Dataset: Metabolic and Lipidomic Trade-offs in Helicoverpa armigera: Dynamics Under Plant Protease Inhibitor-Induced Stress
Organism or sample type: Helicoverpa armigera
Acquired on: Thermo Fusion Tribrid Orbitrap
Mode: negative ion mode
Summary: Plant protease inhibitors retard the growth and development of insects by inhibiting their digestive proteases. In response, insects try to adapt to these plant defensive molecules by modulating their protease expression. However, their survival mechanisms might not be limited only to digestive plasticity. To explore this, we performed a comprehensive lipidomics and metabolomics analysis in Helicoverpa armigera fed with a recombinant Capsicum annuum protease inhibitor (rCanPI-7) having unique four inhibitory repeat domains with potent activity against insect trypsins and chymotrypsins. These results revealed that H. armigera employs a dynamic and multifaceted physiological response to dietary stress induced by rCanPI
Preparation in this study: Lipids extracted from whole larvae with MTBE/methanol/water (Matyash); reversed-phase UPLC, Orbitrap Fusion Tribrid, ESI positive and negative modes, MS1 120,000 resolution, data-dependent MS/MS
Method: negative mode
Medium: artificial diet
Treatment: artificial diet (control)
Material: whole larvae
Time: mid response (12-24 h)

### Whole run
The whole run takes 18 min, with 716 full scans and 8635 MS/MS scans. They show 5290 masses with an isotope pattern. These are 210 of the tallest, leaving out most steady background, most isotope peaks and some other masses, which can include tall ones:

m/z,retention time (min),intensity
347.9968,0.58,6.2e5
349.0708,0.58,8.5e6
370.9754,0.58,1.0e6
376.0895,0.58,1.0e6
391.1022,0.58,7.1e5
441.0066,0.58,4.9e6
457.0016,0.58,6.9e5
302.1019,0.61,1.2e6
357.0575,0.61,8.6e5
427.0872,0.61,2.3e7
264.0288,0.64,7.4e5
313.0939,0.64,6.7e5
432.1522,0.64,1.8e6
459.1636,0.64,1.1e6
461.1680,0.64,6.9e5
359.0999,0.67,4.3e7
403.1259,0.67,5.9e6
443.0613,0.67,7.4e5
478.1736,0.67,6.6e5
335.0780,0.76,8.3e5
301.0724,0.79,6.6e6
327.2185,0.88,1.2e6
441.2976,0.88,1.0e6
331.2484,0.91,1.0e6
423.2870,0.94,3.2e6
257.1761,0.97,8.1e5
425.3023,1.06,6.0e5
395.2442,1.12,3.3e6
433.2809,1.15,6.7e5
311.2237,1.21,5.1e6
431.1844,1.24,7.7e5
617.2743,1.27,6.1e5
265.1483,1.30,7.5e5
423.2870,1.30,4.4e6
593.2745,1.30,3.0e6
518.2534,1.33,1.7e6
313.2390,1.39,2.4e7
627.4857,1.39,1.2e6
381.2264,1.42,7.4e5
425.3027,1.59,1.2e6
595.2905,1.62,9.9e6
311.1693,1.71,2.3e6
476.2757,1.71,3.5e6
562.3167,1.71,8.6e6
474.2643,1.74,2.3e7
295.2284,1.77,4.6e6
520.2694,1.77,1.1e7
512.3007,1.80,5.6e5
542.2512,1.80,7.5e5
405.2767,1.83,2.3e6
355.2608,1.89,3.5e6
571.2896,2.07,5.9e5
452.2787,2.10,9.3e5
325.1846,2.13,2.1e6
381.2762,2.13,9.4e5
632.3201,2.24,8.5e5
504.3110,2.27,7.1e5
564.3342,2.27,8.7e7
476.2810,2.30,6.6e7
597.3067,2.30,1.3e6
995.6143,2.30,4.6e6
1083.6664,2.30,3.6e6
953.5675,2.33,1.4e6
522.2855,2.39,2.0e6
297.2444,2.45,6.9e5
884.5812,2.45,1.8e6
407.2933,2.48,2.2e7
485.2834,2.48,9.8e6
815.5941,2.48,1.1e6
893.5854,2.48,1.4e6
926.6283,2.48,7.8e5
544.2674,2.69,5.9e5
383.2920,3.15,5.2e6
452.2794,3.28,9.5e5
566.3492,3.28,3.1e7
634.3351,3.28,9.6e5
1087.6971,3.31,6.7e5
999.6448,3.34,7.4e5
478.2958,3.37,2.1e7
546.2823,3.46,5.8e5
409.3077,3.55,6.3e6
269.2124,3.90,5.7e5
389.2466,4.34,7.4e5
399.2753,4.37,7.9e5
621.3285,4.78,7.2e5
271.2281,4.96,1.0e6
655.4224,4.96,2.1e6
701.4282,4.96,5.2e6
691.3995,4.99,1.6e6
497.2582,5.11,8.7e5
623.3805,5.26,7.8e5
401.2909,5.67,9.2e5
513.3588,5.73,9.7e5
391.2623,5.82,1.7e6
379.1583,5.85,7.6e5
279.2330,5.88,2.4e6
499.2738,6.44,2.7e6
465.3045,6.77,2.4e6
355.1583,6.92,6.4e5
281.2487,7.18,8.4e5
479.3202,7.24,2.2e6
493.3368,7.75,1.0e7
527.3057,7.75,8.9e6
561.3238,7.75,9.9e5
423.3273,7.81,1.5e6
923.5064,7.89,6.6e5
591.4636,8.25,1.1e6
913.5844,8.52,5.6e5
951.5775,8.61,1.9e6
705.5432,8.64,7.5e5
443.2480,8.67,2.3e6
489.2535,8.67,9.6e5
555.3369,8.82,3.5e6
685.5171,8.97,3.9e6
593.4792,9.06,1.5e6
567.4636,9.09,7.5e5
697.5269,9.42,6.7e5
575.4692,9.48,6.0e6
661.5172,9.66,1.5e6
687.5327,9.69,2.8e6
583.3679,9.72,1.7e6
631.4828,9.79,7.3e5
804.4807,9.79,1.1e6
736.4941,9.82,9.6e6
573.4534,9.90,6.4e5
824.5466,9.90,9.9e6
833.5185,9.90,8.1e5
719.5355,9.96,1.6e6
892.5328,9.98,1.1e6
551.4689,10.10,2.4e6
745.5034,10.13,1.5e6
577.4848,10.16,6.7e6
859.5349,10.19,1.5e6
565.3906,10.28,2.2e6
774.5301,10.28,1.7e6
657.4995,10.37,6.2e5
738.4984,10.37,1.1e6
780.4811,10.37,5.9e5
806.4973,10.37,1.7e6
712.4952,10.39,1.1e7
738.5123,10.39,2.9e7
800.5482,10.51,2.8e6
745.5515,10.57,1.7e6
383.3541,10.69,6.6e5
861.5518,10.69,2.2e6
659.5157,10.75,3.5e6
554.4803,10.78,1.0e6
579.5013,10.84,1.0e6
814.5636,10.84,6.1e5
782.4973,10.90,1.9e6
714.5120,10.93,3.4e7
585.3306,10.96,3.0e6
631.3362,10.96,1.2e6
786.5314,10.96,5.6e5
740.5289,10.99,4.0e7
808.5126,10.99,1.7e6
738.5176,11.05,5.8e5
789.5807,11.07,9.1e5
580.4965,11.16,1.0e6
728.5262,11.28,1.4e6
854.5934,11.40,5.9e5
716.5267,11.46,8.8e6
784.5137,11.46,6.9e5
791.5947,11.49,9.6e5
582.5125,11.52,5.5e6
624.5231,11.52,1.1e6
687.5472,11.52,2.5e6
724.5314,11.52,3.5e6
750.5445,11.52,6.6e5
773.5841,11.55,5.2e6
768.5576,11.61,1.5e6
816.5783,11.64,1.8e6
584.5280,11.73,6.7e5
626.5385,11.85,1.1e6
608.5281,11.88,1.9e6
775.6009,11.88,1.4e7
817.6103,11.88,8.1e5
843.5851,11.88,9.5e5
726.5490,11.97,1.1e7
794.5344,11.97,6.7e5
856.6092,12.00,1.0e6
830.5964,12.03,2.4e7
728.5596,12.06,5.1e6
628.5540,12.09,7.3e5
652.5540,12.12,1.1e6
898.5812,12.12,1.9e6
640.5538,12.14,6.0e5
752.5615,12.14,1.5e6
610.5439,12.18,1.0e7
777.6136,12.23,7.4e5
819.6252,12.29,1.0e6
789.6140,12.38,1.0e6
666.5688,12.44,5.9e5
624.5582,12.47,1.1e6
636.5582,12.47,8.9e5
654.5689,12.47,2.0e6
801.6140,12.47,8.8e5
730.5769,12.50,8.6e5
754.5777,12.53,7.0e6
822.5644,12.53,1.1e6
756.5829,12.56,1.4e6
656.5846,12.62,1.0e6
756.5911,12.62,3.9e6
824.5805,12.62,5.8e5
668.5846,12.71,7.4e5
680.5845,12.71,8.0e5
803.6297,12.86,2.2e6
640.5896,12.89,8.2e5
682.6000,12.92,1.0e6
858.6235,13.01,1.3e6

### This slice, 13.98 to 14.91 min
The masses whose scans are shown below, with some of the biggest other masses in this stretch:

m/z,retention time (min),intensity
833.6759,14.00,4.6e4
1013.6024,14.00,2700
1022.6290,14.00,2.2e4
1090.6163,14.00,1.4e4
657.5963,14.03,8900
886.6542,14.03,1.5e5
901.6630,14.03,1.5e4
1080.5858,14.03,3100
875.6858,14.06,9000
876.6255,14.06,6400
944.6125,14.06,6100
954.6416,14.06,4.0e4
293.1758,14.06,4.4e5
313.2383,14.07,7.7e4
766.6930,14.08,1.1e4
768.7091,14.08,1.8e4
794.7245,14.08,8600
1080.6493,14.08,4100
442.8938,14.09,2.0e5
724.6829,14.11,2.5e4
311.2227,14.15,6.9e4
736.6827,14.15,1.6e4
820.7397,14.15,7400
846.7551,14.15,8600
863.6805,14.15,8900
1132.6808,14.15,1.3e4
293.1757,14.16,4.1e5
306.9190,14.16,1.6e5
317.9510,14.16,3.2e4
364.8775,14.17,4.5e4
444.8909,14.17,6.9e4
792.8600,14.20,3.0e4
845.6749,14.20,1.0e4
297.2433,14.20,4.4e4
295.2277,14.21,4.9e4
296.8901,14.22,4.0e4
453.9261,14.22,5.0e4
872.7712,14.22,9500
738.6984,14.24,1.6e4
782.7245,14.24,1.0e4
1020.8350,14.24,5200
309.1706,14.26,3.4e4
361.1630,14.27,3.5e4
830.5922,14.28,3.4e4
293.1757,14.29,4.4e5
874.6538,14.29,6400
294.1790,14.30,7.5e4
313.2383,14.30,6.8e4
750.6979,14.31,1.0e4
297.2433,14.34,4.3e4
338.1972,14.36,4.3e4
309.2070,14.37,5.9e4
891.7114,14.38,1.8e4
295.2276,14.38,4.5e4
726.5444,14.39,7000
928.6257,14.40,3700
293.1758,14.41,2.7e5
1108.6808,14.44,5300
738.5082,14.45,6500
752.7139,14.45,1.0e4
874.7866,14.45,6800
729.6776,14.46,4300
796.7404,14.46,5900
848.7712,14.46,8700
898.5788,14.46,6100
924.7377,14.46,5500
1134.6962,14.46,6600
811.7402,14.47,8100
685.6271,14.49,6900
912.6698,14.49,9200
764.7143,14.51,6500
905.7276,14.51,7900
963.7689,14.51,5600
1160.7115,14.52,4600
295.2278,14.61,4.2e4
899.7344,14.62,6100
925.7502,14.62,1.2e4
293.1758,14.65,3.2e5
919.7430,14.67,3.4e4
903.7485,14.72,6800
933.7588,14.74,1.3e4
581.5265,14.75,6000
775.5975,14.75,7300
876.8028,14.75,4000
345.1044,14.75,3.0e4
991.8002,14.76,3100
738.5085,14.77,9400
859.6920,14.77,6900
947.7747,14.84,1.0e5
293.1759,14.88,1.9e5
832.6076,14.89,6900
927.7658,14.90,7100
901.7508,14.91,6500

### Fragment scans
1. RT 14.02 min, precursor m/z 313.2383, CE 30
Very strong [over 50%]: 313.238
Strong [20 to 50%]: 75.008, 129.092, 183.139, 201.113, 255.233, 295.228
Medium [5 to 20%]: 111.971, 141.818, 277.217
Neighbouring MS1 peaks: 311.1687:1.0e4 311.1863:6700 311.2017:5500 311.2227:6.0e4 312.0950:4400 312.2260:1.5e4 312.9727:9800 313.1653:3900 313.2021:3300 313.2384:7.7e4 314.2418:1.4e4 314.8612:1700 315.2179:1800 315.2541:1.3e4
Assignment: Ion formula C18H33O4-; adduct and structure open. Estimated probability 1.00. Likely class: Fatty Acyls. May be an in-source fragment.
Assigned peaks:
313.238: C18H33O4- (precursor)
295.228: C18H31O3- loss of H2O
277.217: C18H29O2- loss of 2 H2O
255.233: C16H31O2- loss of C2H2O2
201.113: C10H17O4- loss of C8H16
183.139: C11H19O2- loss of C7H14O2
129.092: C7H13O2- loss of C11H20O2
75.008: C2H3O3-

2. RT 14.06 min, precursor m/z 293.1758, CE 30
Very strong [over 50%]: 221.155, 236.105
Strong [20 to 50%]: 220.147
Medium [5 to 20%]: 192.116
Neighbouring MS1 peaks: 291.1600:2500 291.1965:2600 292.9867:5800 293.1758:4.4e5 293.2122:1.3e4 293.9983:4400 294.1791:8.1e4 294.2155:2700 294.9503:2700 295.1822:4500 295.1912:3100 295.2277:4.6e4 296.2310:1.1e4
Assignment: Formula C17H26O4 ([M-H]-), rings plus double bonds: 5. No structure assigned.
Assigned peaks:
236.105: C13H16O4-•
221.155: C14H21O2- loss of C3H4O2
220.147: C14H20O2-•

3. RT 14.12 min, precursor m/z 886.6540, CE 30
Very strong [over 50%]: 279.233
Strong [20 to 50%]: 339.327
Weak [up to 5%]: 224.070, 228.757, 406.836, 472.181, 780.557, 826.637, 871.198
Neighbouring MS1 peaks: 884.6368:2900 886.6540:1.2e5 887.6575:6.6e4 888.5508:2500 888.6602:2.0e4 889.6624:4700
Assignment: [M+HCOO]- of PC 18:2_22:0, C48H92NO8P (rule-based lipid annotation). Double-bond positions are not determined.
Assigned peaks:
826.637: C47H89NO8P- loss of C2H4O2
339.327: C22H43O2-
279.233: C18H31O2-

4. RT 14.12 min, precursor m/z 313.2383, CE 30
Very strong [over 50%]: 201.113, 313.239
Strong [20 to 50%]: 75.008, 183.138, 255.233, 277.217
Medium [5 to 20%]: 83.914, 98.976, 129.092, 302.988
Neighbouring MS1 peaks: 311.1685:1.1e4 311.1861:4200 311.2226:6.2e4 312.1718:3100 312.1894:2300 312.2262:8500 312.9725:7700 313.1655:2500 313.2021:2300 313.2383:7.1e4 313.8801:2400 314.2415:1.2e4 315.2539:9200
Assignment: Ion formula C18H33O4-; adduct and structure open. Estimated probability 1.00. Likely class: Fatty Acyls. May be an in-source fragment.
Assigned peaks:
313.239: C18H33O4- (precursor)
277.217: C18H29O2- loss of 2 H2O
255.233: C16H31O2- loss of C2H2O2
201.113: C10H17O4- loss of C8H16
183.138: C11H19O2- loss of C7H14O2
129.092: C7H13O2- loss of C11H20O2
75.008: C2H3O3-

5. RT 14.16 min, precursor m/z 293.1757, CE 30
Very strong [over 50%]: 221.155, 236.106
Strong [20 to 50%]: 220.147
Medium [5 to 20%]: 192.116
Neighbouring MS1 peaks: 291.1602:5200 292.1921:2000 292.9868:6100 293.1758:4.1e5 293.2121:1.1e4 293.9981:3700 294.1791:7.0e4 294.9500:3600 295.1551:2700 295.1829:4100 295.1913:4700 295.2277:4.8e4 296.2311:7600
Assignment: Precursor ion composition C17H25O4-; no structure assigned.
Assigned peaks:
236.106: C13H16O4-•
221.155: C14H21O2- loss of C3H4O2
220.147: C14H20O2-•

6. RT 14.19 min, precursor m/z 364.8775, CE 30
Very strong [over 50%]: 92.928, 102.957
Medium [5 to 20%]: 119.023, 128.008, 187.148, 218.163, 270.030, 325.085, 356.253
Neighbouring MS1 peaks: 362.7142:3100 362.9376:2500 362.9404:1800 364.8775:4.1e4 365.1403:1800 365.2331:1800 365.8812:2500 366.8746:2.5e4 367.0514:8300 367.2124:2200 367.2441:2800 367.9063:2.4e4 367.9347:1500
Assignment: Likely inorganic or metal-containing ion. A better scan would help confirm this. Estimated probability 0.78.

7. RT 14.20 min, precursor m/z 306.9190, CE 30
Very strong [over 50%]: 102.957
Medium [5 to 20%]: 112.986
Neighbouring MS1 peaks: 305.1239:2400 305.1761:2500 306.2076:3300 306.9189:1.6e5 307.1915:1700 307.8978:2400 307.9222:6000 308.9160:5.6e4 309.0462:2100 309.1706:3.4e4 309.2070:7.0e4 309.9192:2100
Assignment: Likely inorganic or metal-containing ion. Estimated probability 0.65.

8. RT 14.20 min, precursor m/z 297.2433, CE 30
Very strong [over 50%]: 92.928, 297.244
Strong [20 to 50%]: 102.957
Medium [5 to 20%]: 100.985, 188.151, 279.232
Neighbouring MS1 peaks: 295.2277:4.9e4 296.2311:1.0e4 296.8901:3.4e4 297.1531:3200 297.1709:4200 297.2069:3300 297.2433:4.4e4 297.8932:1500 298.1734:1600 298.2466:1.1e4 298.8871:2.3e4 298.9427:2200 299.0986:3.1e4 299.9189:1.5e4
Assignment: Likely inorganic or metal-containing ion. Estimated probability 0.80. The spectrum may be mixed.

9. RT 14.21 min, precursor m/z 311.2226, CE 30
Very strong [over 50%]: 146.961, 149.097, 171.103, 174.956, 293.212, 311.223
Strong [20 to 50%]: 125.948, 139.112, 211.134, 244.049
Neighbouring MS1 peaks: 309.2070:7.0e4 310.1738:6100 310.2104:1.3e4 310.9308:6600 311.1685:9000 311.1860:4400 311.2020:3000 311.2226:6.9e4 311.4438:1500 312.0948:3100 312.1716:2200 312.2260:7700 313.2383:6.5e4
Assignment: Ion formula C18H31O4-; adduct and structure open. Estimated probability 1.00.
Assigned peaks:
311.223: C18H31O4- (precursor)
293.212: C18H29O3- loss of H2O
211.134: C12H19O3- loss of C6H12O
171.103: C9H15O3- loss of C9H16O
149.097: C10H13O- loss of C8H18O3
139.112: C9H15O- loss of C9H16O3

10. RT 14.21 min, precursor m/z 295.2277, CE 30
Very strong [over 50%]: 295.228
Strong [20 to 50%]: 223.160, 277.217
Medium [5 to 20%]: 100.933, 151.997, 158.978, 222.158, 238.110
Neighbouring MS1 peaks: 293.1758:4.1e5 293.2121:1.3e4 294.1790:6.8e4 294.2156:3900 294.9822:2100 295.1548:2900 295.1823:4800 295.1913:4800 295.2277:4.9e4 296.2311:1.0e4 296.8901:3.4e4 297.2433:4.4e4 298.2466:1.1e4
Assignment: Tentative composition C18H31O3-. A better scan would help confirm this.

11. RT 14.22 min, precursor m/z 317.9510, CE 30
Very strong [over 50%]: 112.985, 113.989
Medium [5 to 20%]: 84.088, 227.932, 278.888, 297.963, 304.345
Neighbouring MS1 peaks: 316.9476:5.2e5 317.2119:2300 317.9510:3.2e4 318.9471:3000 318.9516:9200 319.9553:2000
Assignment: Likely inorganic or metal-containing ion. A better scan would help confirm this. Estimated probability 0.78.

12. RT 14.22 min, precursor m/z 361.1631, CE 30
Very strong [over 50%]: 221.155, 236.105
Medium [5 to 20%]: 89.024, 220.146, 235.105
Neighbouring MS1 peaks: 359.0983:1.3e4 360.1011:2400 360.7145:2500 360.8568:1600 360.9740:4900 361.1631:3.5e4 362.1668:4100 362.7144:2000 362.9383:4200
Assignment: Tentative composition C18H26NaO6-. This ion alone may not settle the call. Estimated probability 0.68.
Assigned peaks:
236.105: C13H16O4-•
221.155: C14H21O2- loss of C4H5NaO4
220.146: C14H20O2-•
89.024: C3H5O3-

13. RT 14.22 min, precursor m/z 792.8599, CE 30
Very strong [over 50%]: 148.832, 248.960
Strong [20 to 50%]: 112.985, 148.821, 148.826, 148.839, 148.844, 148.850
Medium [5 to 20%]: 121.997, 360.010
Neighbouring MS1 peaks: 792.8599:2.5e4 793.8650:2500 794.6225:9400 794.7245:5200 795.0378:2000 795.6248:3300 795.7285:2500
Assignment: Likely salt cluster ion: C12O12F18Na5-. Estimated probability 0.67.

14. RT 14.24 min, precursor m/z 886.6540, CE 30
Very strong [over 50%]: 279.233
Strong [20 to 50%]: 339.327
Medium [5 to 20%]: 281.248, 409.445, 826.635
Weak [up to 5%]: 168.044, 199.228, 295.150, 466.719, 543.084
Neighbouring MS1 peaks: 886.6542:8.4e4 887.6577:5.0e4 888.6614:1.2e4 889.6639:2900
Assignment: [M+HCOO]- of PC 18:2_22:0, C48H92NO8P (rule-based lipid annotation).
Assigned peaks:
826.635: C47H89NO8P- loss of C2H4O2
339.327: C22H43O2-
295.150: C23H19-
281.248: C18H33O2-
279.233: C18H31O2-
168.044: C4H11NO4P-

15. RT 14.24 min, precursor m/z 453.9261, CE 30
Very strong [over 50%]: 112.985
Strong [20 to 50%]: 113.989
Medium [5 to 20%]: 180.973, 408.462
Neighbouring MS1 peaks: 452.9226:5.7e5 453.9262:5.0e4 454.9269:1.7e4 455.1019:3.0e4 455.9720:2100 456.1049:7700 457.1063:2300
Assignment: Likely inorganic or metal-containing ion. Estimated probability 0.80.

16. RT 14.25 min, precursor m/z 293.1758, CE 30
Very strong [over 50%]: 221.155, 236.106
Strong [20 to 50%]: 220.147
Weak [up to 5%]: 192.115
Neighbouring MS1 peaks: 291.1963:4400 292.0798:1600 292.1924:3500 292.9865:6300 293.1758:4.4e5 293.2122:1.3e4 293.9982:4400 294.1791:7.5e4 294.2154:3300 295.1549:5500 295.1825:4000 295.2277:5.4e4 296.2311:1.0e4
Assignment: Best formula C17H26O4 as [M-H]-; not identified further.
Assigned peaks:
236.106: C13H16O4-•
221.155: C14H21O2- loss of C3H4O2
220.147: C14H20O2-•

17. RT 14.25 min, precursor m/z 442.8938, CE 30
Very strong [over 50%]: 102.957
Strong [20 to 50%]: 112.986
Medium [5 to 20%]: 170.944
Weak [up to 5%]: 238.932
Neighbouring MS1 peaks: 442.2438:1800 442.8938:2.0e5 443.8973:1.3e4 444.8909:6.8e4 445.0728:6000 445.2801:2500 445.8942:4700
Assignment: Likely inorganic or metal-containing ion. Estimated probability 0.80.

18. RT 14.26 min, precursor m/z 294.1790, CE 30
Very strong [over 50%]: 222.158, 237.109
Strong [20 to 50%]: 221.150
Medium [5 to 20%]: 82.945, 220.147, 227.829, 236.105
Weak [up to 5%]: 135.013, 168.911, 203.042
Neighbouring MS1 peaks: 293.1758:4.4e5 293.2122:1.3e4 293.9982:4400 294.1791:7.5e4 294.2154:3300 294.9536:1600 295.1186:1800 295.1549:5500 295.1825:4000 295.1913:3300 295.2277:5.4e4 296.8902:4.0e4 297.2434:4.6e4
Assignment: Ion formula C17H25O4-; adduct and structure open. What was isolated is the M+1 isotope of that ion.

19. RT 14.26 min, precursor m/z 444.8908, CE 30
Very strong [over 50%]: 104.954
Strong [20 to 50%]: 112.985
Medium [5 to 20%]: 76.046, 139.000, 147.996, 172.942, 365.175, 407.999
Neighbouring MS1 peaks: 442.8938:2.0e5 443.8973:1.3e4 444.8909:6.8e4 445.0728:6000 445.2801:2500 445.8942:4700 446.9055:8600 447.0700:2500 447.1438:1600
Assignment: Likely inorganic or metal-containing ion. Estimated probability 0.80.

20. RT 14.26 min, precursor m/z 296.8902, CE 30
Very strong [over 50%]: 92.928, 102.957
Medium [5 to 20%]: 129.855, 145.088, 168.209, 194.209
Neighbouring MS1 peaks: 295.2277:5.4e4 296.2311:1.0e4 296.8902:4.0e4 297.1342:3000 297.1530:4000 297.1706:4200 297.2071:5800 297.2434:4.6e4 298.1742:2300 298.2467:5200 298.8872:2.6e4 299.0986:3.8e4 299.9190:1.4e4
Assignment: Likely inorganic or metal-containing ion. Estimated probability 0.65. The spectrum may be mixed.

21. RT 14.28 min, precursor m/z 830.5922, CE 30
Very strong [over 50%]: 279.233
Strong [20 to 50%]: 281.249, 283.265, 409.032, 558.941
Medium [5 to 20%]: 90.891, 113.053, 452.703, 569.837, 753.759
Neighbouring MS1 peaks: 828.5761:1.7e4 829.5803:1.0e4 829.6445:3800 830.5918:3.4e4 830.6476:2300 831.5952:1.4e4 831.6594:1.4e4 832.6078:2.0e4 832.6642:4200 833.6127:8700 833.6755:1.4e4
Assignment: Likely the lipid PC 36:2 (C44H84NO8P, [M+HCOO]-). Estimated probability 0.82.
Assigned peaks:
283.265: C18H35O2-
281.249: C18H33O2-
279.233: C18H31O2-

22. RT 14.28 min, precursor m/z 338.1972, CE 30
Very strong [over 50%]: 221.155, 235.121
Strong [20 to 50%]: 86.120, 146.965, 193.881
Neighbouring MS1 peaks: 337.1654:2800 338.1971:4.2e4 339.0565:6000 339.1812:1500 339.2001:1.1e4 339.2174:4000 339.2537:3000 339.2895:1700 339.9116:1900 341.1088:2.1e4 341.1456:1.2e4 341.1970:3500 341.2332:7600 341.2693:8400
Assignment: Tentative composition C18H28NO5-. A better scan would help confirm this. Estimated probability 0.71.
Assigned peaks:
235.121: C13H17NO3-•
221.155: C14H21O2- loss of C4H7NO3

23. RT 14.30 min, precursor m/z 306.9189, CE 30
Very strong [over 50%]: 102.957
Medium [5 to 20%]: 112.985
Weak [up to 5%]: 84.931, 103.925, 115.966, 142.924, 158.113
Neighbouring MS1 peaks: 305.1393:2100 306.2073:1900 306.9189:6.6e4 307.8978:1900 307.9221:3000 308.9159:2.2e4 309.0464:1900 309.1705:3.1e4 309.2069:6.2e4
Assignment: Likely inorganic or metal-containing ion. Estimated probability 0.65.

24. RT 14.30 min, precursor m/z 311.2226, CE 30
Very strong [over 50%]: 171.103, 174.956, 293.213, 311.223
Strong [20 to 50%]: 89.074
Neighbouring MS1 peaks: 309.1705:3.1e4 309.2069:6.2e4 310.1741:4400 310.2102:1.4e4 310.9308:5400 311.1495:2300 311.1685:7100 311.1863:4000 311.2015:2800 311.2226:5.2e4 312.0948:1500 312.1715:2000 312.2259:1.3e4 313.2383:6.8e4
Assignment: Ion formula C18H31O4-; adduct and structure open. Estimated probability 1.00. Likely class: Fatty Acyls.
Assigned peaks:
311.223: C18H31O4- (precursor)
293.213: C18H29O3- loss of H2O
171.103: C9H15O3- loss of C9H16O

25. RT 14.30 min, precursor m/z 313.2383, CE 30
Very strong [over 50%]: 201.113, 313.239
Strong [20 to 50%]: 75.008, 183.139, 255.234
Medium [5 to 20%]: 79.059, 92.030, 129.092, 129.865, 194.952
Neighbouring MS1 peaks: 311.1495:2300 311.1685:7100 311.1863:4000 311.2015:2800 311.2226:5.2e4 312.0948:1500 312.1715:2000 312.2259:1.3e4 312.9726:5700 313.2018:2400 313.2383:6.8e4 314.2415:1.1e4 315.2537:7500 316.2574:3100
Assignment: Tentative composition C18H33O4-. Estimated probability 0.86.
Assigned peaks:
313.239: C18H33O4- (precursor)
255.234: C16H31O2- loss of C2H2O2
201.113: C10H17O4- loss of C8H16
183.139: C11H19O2- loss of C7H14O2
129.092: C7H13O2- loss of C11H20O2
75.008: C2H3O3-
Possible structures for C18H34O4 [M-H]- (probability):
7-heptanoyloxyundecanoic acid, CCCCCCC(=O)OC(CCCC)CCCCCC(=O)O: 0.14
something else: 0.86

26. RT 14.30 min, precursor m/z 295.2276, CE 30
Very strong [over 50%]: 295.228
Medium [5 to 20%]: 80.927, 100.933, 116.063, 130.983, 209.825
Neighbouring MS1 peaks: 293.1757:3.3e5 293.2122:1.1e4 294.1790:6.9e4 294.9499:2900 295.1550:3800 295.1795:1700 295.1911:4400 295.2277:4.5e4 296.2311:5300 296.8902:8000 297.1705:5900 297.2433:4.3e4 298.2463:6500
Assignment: Tentative composition C18H31O3-.

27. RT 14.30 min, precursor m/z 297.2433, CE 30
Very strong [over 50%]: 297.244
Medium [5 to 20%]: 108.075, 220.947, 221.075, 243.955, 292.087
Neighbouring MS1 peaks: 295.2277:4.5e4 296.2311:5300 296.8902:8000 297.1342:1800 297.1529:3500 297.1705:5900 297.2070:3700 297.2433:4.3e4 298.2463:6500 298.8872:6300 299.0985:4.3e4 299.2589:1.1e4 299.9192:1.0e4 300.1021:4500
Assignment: Tentative composition C18H33O3-.

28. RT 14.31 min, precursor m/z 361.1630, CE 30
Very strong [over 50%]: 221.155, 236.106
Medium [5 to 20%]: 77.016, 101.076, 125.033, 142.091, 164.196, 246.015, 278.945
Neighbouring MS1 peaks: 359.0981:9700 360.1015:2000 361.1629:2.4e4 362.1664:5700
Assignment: Tentatively CC(C)(C)C1=CC(O)(CCC(=O)O)C=C(C(C)(C)C)C1=O (C17H26O4, [M-H+HCOONa]-). This ion alone may not settle the call. Estimated probability 0.58.
Assigned peaks:
236.106: C13H16O4-•
221.155: C14H21O2- loss of C4H5NaO4

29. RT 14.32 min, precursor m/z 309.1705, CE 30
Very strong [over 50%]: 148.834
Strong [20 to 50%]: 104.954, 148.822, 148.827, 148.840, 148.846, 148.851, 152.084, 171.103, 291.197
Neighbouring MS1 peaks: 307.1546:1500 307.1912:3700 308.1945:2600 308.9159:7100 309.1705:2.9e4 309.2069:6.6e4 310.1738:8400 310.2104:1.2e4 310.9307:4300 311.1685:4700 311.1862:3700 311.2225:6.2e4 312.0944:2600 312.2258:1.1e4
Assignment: Tentative composition C17H25O5-. The call may need more than this one scan. Much of the strong signal is not assigned to this ion. The spectrum may be mixed.

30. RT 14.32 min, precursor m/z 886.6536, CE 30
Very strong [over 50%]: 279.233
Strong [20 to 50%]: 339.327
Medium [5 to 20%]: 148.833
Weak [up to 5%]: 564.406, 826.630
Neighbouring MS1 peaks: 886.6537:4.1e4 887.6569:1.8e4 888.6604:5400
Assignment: Level 3: PC 18:2_22:0 | C48H92NO8P | [M+HCOO]-.
Assigned peaks:
339.327: C22H43O2-
279.233: C18H31O2-

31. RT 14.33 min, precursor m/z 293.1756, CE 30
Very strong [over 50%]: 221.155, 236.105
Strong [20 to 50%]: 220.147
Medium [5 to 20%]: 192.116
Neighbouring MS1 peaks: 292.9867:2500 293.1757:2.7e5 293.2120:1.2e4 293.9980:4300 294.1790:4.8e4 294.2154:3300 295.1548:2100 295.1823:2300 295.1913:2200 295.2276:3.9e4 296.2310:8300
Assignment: Precursor ion composition C17H25O4-; no structure assigned.
Assigned peaks:
236.105: C13H16O4-•
221.155: C14H21O2- loss of C3H4O2
220.147: C14H20O2-•

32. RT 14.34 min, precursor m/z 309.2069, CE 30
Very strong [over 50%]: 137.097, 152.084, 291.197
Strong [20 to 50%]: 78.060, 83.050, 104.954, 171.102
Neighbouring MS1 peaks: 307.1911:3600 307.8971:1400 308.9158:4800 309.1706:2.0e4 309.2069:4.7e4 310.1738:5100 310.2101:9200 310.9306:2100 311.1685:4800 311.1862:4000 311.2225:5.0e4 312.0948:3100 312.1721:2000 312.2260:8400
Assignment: Ion formula C18H29O4-; adduct and structure open. Estimated probability 0.98.
Assigned peaks:
291.197: C18H27O3- loss of H2O
171.102: C9H15O3- loss of C9H14O
152.084: C9H12O2-•
137.097: C9H13O- loss of C9H16O3
83.050: C5H7O-

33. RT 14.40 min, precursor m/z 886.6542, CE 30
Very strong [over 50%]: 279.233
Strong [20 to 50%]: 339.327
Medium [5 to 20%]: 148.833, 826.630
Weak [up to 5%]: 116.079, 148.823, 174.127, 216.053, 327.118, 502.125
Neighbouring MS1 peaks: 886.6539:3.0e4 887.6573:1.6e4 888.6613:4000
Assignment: Fragments are those of a phosphatidylcholine. Mass fits PC 18:2_22:0, C48H92NO8P, as [M+HCOO]-. Chain lengths come from the fragments; sn-positions and double-bond positions are open.
Assigned peaks:
826.630: C47H89NO8P- loss of C2H4O2
339.327: C22H43O2-
279.233: C18H31O2-

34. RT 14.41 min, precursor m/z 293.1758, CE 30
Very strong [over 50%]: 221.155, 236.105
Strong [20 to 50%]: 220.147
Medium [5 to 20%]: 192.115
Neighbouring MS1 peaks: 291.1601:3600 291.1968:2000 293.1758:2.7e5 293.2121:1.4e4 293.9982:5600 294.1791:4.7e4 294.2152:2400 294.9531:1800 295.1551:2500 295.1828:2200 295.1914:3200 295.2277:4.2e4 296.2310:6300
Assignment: The ion is best explained as C17H25O4-.
Assigned peaks:
236.105: C13H16O4-•
221.155: C14H21O2- loss of C3H4O2
220.147: C14H20O2-•

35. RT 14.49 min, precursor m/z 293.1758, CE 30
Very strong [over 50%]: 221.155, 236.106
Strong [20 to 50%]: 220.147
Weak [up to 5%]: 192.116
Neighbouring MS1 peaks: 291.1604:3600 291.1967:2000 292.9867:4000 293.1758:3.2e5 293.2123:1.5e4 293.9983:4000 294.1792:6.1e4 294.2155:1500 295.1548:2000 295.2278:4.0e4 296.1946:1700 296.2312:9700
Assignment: Precursor ion composition C17H25O4-; no structure assigned.
Assigned peaks:
236.106: C13H16O4-•
221.155: C14H21O2- loss of C3H4O2
220.147: C14H20O2-•

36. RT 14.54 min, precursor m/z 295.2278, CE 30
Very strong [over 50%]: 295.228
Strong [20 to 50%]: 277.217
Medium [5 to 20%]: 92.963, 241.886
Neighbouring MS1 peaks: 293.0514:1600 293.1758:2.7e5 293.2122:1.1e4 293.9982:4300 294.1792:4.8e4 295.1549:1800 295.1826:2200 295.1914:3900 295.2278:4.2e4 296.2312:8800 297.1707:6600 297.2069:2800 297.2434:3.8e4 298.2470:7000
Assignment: Ion formula C18H31O3-; adduct and structure open. Estimated probability 0.98. Likely class: Fatty Acyls.
Assigned peaks:
295.228: C18H31O3- (precursor)
277.217: C18H29O2- loss of H2O

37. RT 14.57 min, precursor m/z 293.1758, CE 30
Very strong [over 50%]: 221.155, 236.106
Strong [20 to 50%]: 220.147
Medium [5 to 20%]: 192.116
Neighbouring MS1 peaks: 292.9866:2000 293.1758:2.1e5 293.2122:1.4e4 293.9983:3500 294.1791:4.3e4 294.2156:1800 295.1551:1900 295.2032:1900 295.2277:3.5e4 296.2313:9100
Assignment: Formula only (level 4): ion C17H25O4-; adduct uncertain.
Assigned peaks:
236.106: C13H16O4-•
221.155: C14H21O2- loss of C3H4O2
220.147: C14H20O2-•

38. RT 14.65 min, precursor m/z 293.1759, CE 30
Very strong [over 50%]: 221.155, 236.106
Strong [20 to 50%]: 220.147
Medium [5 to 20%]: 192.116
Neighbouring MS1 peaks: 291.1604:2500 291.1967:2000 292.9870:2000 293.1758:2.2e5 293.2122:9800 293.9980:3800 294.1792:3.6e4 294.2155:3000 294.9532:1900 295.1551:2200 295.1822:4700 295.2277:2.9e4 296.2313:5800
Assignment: Formula only (level 4): ion C17H25O4-; adduct uncertain.
Assigned peaks:
236.106: C13H16O4-•
221.155: C14H21O2- loss of C3H4O2
220.147: C14H20O2-•

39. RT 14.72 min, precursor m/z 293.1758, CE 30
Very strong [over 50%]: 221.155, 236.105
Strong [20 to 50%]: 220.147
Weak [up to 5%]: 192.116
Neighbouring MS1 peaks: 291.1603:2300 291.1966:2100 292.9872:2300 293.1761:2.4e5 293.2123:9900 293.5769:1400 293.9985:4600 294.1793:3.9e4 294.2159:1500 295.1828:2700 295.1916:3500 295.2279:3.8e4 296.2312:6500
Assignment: Level 4: C17H25O4-.
Assigned peaks:
236.105: C13H16O4-•
221.155: C14H21O2- loss of C3H4O2
220.147: C14H20O2-•

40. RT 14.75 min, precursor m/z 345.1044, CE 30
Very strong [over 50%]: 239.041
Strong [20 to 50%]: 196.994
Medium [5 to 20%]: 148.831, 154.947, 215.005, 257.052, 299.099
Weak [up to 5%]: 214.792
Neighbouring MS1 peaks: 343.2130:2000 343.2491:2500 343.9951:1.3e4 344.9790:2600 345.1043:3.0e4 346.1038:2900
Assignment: Formula candidates: C15H22ClN2O3S-, score 0.09.

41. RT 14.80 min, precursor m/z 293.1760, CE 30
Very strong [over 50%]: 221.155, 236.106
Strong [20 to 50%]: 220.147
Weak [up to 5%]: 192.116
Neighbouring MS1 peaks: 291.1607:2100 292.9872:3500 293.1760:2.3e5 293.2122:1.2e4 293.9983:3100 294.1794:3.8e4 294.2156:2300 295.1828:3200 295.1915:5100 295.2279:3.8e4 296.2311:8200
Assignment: The ion is best explained as C17H25O4-.
Assigned peaks:
236.106: C13H16O4-•
221.155: C14H21O2- loss of C3H4O2
220.147: C14H20O2-•

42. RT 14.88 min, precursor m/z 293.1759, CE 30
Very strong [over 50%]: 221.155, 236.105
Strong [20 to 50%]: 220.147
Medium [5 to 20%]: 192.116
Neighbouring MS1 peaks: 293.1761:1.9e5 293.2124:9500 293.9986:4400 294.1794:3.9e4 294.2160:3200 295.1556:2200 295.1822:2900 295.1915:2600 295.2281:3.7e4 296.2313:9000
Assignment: Level 4: C17H25O4-.
Assigned peaks:
236.105: C13H16O4-•
221.155: C14H21O2- loss of C3H4O2
220.147: C14H20O2-•

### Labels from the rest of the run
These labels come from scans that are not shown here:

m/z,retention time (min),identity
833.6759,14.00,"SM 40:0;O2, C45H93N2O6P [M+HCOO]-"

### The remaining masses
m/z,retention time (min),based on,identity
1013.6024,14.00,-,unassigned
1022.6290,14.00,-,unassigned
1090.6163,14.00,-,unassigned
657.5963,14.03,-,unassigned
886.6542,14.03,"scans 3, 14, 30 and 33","PC 18:2_22:0, C48H92NO8P [M+HCOO]-"
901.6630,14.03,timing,probably [M+HCOO+HCOONa]- of the molecule that gives 833.6759 (SM 40:0;O2)
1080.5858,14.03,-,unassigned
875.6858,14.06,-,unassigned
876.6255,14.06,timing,probably [M+Cl]- of the molecule that gives 886.6542 (PC 18:2_22:0)
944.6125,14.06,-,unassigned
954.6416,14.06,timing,probably [M+HCOO+HCOONa]- of the molecule that gives 886.6542 (PC 18:2_22:0)
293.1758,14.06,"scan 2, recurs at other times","probably C17H26O4 [M-H]- (perhaps background, or a peak's tail)"
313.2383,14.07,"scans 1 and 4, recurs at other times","C18H33O4- (perhaps background, or a peak's tail)"
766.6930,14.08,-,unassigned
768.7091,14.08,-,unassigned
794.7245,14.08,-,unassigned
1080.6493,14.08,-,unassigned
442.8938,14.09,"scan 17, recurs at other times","probably an inorganic or metal-containing ion (perhaps background, or a peak's tail)"
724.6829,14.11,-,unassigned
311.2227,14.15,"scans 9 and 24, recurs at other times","C18H31O4- (perhaps background, or a peak's tail)"
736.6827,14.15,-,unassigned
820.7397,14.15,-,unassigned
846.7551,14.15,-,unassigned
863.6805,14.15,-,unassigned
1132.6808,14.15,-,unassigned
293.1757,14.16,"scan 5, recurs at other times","C17H25O4- (perhaps background, or a peak's tail)"
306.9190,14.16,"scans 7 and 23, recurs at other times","probably an inorganic or metal-containing ion (perhaps background, or a peak's tail)"
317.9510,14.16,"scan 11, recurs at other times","probably an inorganic or metal-containing ion (perhaps background, or a peak's tail)"
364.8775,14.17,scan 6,probably an inorganic or metal-containing ion
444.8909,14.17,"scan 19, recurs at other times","probably an inorganic or metal-containing ion (perhaps background, or a peak's tail)"
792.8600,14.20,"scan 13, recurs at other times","probably a salt cluster ion (perhaps background, or a peak's tail)"
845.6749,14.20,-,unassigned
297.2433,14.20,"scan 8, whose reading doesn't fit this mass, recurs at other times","unassigned (perhaps background, or a peak's tail)"
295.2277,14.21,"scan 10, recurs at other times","tentatively C18H31O3- (perhaps background, or a peak's tail)"
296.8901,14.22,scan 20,probably an inorganic or metal-containing ion
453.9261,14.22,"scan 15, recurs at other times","probably an inorganic or metal-containing ion (perhaps background, or a peak's tail)"
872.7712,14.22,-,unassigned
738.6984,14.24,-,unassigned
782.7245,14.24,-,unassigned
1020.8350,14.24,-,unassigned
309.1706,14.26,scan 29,tentatively C17H25O5- (the spectrum may be mixed)
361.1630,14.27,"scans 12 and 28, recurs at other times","tentatively CC(C)(C)C1=CC(O)(CCC(=O)O)C=C(C(C)(C)C)C1=O, C17H26O4 [M-H+HCOONa]-, usually a lab contaminant (perhaps background, or a peak's tail)"
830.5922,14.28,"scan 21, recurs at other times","likely PC 36:2, C44H84NO8P [M+HCOO]- (perhaps background, or a peak's tail)"
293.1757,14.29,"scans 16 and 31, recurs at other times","probably C17H26O4 [M-H]- (perhaps background, or a peak's tail)"
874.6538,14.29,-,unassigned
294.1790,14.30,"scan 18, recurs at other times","perhaps an isotope peak of C17H25O4- (perhaps background, or a peak's tail)"
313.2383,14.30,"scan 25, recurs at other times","tentatively C18H33O4- (perhaps background, or a peak's tail)"
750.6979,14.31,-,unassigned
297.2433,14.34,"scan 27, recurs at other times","tentatively C18H33O3- (perhaps background, or a peak's tail)"
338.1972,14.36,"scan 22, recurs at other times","tentatively C18H28NO5- (perhaps background, or a peak's tail)"
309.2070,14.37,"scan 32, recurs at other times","C18H29O4- (perhaps background, or a peak's tail)"
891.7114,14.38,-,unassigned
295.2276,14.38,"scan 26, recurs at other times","tentatively C18H31O3- (perhaps background, or a peak's tail)"
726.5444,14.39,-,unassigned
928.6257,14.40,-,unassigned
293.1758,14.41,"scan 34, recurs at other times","C17H25O4- (perhaps background, or a peak's tail)"
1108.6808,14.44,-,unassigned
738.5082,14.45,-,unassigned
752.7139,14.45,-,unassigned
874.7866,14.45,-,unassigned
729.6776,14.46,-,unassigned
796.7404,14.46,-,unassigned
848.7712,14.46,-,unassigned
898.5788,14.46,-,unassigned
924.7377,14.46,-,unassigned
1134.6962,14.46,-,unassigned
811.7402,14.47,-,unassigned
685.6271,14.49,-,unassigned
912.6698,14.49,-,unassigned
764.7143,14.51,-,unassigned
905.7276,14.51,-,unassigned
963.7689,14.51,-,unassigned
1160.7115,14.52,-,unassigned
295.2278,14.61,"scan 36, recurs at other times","C18H31O3- (perhaps background, or a peak's tail)"
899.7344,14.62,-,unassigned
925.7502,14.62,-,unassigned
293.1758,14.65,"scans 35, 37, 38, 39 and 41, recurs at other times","C17H25O4- (perhaps background, or a peak's tail)"
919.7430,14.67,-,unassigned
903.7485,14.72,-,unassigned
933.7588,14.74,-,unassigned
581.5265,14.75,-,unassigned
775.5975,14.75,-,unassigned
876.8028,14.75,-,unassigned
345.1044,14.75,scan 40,unassigned
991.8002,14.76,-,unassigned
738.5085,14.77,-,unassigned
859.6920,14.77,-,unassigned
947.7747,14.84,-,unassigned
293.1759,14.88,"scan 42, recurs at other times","C17H25O4- (perhaps background, or a peak's tail)"
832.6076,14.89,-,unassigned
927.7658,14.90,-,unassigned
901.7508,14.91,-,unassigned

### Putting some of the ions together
- At 14.00 min, 2 masses probably come from one molecule, SM 40:0;O2 (C45H93N2O6P): 833.6759 [M+HCOO]- and 901.6630 [M+HCOO+HCOONa]-.
- At 14.03 min, 3 masses probably come from one molecule, PC 18:2_22:0 (C48H92NO8P): 886.6542 [M+HCOO]-, 876.6255 [M+Cl]- and 954.6416 [M+HCOO+HCOONa]-.